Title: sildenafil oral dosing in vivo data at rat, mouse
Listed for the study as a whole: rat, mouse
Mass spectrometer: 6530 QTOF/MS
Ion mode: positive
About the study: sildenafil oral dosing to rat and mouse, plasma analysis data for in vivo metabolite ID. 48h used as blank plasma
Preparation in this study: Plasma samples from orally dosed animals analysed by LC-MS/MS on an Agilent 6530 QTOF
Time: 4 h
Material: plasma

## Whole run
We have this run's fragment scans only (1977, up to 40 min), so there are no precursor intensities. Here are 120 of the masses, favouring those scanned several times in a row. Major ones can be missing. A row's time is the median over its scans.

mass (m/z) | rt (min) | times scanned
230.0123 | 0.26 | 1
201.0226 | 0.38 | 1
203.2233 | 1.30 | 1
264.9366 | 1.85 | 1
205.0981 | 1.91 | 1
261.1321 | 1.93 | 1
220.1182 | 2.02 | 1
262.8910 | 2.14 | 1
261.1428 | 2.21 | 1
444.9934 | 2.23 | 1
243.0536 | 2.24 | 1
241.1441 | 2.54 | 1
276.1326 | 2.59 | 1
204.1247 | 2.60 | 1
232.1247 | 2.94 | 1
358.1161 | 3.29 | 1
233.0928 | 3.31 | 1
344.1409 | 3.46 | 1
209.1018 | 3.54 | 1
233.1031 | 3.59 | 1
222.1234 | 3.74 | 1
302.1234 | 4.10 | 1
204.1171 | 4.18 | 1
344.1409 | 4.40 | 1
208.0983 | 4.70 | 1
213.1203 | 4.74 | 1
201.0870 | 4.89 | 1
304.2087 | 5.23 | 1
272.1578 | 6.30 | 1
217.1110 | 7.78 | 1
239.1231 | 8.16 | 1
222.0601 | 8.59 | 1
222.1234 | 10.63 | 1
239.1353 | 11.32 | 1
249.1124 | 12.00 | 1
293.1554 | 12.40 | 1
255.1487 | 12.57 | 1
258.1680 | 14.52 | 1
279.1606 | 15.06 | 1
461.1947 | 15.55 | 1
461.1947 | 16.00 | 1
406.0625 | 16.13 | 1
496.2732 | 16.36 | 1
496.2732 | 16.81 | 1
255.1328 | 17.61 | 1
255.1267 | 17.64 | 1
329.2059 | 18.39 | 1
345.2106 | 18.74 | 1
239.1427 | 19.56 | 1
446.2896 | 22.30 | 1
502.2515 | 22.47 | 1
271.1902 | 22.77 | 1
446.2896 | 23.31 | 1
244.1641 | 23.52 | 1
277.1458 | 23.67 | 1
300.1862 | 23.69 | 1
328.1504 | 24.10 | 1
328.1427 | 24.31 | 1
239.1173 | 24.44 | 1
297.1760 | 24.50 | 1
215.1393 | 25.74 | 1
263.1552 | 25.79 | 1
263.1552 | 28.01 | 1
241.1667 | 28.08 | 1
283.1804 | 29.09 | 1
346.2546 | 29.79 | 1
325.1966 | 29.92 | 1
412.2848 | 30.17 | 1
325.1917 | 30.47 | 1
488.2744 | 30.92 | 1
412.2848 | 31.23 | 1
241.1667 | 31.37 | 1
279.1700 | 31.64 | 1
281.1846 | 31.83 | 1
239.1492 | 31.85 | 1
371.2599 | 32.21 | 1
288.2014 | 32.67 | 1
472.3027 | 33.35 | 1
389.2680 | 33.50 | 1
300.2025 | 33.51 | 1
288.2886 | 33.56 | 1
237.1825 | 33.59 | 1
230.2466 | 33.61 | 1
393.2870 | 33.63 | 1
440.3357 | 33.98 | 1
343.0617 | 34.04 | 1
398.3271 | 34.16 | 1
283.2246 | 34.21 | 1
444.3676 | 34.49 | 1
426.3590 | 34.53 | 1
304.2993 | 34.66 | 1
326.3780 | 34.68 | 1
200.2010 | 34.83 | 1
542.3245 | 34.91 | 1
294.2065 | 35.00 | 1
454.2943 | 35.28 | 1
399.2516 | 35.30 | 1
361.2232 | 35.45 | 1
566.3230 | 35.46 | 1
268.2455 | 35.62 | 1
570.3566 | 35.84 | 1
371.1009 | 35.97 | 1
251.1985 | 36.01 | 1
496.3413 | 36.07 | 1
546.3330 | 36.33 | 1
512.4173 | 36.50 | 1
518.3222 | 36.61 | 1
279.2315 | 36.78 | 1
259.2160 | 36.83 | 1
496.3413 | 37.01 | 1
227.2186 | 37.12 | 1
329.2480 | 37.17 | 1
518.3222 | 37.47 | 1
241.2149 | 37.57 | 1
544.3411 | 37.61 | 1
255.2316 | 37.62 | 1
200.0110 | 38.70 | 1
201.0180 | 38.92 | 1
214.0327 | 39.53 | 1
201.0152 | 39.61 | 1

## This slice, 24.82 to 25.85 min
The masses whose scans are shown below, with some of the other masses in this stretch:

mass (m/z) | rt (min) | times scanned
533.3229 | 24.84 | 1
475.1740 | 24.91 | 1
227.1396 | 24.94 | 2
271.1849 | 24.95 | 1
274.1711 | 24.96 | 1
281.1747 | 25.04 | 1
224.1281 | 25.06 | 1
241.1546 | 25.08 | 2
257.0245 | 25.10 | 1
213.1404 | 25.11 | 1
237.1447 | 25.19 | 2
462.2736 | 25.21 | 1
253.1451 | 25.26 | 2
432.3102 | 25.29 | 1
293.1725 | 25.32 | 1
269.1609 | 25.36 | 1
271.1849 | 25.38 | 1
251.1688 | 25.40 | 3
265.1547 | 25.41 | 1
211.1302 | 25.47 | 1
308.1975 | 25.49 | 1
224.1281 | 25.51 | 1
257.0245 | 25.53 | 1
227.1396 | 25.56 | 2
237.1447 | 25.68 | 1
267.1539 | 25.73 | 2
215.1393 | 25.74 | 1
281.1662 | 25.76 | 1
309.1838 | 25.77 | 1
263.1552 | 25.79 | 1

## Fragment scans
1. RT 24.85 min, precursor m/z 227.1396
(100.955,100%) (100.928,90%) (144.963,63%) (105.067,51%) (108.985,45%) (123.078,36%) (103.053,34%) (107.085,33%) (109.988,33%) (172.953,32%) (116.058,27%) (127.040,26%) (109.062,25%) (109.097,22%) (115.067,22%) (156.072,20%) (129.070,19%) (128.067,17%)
Formula: undetermined. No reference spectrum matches.

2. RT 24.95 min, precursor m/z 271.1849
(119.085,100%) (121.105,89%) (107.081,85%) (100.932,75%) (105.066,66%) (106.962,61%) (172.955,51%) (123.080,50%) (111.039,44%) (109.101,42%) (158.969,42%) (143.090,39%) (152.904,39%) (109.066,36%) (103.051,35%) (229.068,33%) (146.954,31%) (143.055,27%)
Low-mass fragments fit 109.101 C8H13+. Formula: undetermined. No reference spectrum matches.

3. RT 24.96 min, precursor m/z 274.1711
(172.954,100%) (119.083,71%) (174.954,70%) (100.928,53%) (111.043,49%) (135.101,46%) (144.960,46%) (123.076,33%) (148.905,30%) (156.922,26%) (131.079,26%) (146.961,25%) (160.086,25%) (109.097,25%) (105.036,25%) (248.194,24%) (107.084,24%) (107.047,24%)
Low-mass fragments fit 135.101 C6H15O3+. Formula: undetermined. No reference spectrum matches.

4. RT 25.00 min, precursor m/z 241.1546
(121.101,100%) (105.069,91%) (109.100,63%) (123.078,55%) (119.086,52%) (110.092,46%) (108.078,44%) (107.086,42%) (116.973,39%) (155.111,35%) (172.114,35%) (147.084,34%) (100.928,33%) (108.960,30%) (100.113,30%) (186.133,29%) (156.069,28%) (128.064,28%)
Best ion formula, uncertain: C12H21N2O3+. Much of the strong signal is not assigned to this ion.

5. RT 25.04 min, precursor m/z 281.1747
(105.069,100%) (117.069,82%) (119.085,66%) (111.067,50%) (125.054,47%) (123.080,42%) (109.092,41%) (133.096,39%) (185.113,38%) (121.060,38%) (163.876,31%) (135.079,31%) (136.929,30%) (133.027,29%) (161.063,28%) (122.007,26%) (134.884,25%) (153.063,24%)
Ion formula C16H25O4+; adduct and structure open. Much of the strong signal is not assigned to this ion.

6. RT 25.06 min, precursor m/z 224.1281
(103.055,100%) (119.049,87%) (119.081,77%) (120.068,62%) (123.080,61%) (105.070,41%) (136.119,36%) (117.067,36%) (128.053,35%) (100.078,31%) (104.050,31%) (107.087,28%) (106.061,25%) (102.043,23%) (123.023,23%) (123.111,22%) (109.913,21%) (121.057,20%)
Best ion formula, uncertain: C12H18NO3+. Much of the strong signal is not assigned to this ion.

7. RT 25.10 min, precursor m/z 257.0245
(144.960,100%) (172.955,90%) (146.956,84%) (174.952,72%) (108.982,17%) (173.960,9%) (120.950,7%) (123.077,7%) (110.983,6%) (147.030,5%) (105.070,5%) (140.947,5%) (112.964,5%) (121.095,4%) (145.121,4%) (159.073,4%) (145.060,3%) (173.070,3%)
Reads as inorganic or metal-containing ion. Confidence 0.80.

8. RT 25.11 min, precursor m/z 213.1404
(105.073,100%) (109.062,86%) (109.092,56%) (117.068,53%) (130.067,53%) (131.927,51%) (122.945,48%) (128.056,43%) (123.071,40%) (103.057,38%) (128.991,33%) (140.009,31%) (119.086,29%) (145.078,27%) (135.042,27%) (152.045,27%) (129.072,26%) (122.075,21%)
Mass differences fit C5H8 to 145.078. Low-mass fragments fit 119.086 C9H11+. Formula: undetermined. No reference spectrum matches.

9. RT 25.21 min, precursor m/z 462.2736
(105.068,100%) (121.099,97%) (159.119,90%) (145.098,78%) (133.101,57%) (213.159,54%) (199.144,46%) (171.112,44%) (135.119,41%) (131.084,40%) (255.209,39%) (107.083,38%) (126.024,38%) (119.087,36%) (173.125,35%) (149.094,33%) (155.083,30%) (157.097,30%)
Low-mass fragments fit 133.101 C10H13+. Formula: undetermined. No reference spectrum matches.

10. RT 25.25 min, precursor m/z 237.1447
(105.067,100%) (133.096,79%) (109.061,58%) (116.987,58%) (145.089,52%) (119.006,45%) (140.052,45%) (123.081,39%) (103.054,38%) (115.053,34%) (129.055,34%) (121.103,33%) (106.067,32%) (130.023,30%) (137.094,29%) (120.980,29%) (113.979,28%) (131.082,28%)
Low-mass fragments fit 133.096 C5H13N2O2+, 129.055 C6H9O3+. Formula: undetermined. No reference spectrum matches.

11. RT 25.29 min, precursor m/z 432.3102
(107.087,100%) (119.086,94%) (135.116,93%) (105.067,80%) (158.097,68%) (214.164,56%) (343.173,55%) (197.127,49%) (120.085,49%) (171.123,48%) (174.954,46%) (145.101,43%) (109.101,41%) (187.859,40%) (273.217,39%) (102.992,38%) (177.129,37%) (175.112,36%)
Ion formula C26H42NO4+; adduct and structure open. Much of the strong signal is not assigned to this ion.

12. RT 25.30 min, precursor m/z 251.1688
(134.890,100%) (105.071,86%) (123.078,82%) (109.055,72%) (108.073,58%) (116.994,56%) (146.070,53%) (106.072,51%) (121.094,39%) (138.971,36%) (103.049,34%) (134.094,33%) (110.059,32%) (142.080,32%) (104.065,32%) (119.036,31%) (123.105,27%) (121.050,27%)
Low-mass fragments fit 103.049 C3H7N2O2+. Formula: undetermined. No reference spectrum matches.

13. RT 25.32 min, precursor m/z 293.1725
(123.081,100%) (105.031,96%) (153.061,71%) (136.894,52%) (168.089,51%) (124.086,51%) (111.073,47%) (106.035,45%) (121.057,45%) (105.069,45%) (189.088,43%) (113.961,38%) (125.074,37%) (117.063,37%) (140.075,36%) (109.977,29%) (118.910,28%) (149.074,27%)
Formula: undetermined. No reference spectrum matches.

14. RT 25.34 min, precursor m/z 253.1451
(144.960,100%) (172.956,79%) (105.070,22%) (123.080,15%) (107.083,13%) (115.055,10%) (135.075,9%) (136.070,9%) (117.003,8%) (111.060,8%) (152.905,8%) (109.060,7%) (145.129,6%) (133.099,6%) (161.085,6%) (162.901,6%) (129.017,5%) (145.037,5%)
Best ion formula, uncertain: C14H21O4+. This spectrum alone may not be enough to confirm it. Much of the strong signal is not assigned to this ion.

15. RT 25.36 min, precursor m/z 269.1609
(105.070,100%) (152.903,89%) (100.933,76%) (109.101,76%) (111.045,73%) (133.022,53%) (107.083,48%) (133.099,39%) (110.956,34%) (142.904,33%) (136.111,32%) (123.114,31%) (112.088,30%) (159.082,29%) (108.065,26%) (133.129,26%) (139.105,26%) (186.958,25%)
Low-mass fragments fit 109.101 C8H13+, 108.065 C3H10NO3+, 105.070 C8H9+. Formula: undetermined. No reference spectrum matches.

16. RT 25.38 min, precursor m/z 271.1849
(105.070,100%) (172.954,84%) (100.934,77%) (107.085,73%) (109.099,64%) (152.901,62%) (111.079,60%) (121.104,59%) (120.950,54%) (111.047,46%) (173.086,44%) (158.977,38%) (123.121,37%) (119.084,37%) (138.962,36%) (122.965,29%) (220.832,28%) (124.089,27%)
Formula: undetermined. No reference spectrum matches.

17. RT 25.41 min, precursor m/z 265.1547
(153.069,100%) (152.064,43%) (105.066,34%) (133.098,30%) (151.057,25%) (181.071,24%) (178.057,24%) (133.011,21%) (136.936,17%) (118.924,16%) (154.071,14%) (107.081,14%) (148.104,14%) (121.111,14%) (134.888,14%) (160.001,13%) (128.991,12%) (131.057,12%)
Low-mass fragments fit 107.081 C3H11N2O2+. Formula: undetermined. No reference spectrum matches.

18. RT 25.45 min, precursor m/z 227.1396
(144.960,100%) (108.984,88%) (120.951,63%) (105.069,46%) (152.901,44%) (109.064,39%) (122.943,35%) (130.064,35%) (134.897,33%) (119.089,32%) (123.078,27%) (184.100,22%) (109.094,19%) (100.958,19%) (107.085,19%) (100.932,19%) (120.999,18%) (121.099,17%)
Best ion formula, uncertain: C11H19N2O3+. This spectrum alone may not be enough to confirm it. Much of the strong signal is not assigned to this ion.

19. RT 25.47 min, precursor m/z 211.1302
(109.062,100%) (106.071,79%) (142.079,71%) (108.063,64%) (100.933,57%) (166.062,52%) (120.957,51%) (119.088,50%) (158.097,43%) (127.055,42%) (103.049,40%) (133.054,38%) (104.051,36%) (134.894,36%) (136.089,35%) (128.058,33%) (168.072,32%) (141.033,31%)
Possibly a dimer of the ion at 106.071. Formula: undetermined. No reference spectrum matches.

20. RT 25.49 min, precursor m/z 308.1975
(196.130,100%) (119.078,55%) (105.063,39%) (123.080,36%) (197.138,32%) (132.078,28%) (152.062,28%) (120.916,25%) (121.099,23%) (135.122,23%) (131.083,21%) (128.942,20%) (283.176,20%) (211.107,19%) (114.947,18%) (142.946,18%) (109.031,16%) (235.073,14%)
Formula: undetermined. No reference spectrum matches.

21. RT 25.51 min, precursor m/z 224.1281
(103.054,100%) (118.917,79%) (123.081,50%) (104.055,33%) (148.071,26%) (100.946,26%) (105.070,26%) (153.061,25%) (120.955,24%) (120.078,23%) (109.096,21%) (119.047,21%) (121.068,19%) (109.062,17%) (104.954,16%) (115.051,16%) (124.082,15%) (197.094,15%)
Ion formula C12H18NO3+; adduct and structure open. Much of the strong signal is not assigned to this ion.

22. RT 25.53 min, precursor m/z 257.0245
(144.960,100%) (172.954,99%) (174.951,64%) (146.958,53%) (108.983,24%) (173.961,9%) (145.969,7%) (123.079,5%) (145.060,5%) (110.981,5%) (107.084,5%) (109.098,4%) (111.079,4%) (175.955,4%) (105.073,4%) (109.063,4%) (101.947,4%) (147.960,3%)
Reads as inorganic or metal-containing ion. Confidence 0.80.

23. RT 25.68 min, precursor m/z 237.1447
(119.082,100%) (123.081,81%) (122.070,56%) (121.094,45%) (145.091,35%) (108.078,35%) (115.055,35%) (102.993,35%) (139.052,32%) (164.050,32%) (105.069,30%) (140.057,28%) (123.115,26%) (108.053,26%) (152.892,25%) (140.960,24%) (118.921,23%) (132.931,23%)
Formula: undetermined. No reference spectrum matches.

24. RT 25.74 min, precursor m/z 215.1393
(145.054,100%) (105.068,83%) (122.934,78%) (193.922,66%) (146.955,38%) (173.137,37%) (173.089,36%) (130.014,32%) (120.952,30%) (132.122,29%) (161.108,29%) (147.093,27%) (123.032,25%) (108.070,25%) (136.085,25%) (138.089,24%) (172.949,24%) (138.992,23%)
Mass differences fit 3 H2O to 161.108. Formula: undetermined. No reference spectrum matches.

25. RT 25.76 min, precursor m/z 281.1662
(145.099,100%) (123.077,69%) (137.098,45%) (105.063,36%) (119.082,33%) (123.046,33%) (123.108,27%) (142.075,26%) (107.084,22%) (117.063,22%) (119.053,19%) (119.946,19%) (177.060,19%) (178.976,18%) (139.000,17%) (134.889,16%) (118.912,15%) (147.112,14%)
Formula: undetermined. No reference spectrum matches.

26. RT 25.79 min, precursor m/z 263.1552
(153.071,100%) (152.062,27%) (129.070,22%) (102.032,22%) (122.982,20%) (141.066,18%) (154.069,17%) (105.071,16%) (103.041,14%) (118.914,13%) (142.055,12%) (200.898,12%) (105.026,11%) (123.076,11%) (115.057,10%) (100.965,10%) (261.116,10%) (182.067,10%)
Best ion formula, uncertain: C18H19N2+. Much of the strong signal is not assigned to this ion.

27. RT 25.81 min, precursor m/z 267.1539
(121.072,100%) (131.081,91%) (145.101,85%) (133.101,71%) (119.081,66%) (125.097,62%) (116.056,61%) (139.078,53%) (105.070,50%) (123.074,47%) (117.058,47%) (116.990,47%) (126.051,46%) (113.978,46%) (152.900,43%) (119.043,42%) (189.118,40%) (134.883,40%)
Low-mass fragments fit 145.101 C11H13+, 131.081 C5H11N2O2+, 119.081 C4H11N2O2+, 105.070 C8H9+. Formula: undetermined. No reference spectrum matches.

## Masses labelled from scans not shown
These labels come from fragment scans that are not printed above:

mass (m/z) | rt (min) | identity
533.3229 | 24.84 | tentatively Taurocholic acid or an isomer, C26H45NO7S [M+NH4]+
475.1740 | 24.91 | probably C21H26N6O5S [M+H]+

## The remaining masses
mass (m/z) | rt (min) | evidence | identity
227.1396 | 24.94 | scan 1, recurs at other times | no label (perhaps background, or a peak's tail)
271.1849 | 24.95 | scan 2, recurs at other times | no label (perhaps background, or a peak's tail)
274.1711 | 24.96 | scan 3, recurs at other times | no label (perhaps background, or a peak's tail)
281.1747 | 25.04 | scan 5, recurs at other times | probably C16H25O4+ (the spectrum may be mixed) (perhaps background, or a peak's tail)
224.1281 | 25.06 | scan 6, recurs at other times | tentatively C12H18NO3+ (the spectrum may be mixed) (perhaps background, or a peak's tail)
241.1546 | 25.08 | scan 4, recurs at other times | tentatively C12H21N2O3+ (the spectrum may be mixed) (perhaps background, or a peak's tail)
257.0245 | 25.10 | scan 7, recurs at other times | probably an inorganic or metal-containing ion (perhaps background, or a peak's tail)
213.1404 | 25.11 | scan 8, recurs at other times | no label (perhaps background, or a peak's tail)
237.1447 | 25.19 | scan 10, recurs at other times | no label (perhaps background, or a peak's tail)
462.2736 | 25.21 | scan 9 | no label
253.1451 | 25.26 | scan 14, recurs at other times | tentatively C14H21O4+ (the spectrum may be mixed) (perhaps background, or a peak's tail)
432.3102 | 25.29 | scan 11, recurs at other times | probably C26H42NO4+ (the spectrum may be mixed) (perhaps background, or a peak's tail)
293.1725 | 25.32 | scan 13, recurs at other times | no label (perhaps background, or a peak's tail)
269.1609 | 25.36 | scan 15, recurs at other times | no label (perhaps background, or a peak's tail)
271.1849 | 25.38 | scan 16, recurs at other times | no label (perhaps background, or a peak's tail)
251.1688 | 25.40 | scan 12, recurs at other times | no label (perhaps background, or a peak's tail)
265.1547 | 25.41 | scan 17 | no label
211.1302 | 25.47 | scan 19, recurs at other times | no label (perhaps background, or a peak's tail)
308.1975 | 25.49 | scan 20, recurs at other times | no label (perhaps background, or a peak's tail)
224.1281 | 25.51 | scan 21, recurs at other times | probably C12H18NO3+ (the spectrum may be mixed) (perhaps background, or a peak's tail)
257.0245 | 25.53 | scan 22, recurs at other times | probably an inorganic or metal-containing ion (perhaps background, or a peak's tail)
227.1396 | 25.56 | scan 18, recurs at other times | tentatively C11H19N2O3+ (the spectrum may be mixed) (perhaps background, or a peak's tail)
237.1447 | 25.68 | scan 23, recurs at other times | no label (perhaps background, or a peak's tail)
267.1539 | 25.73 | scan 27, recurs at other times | no label (perhaps background, or a peak's tail)
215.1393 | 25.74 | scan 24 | no label
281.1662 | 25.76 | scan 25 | no label
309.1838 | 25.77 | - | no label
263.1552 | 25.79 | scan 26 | tentatively C18H19N2+ (the spectrum may be mixed)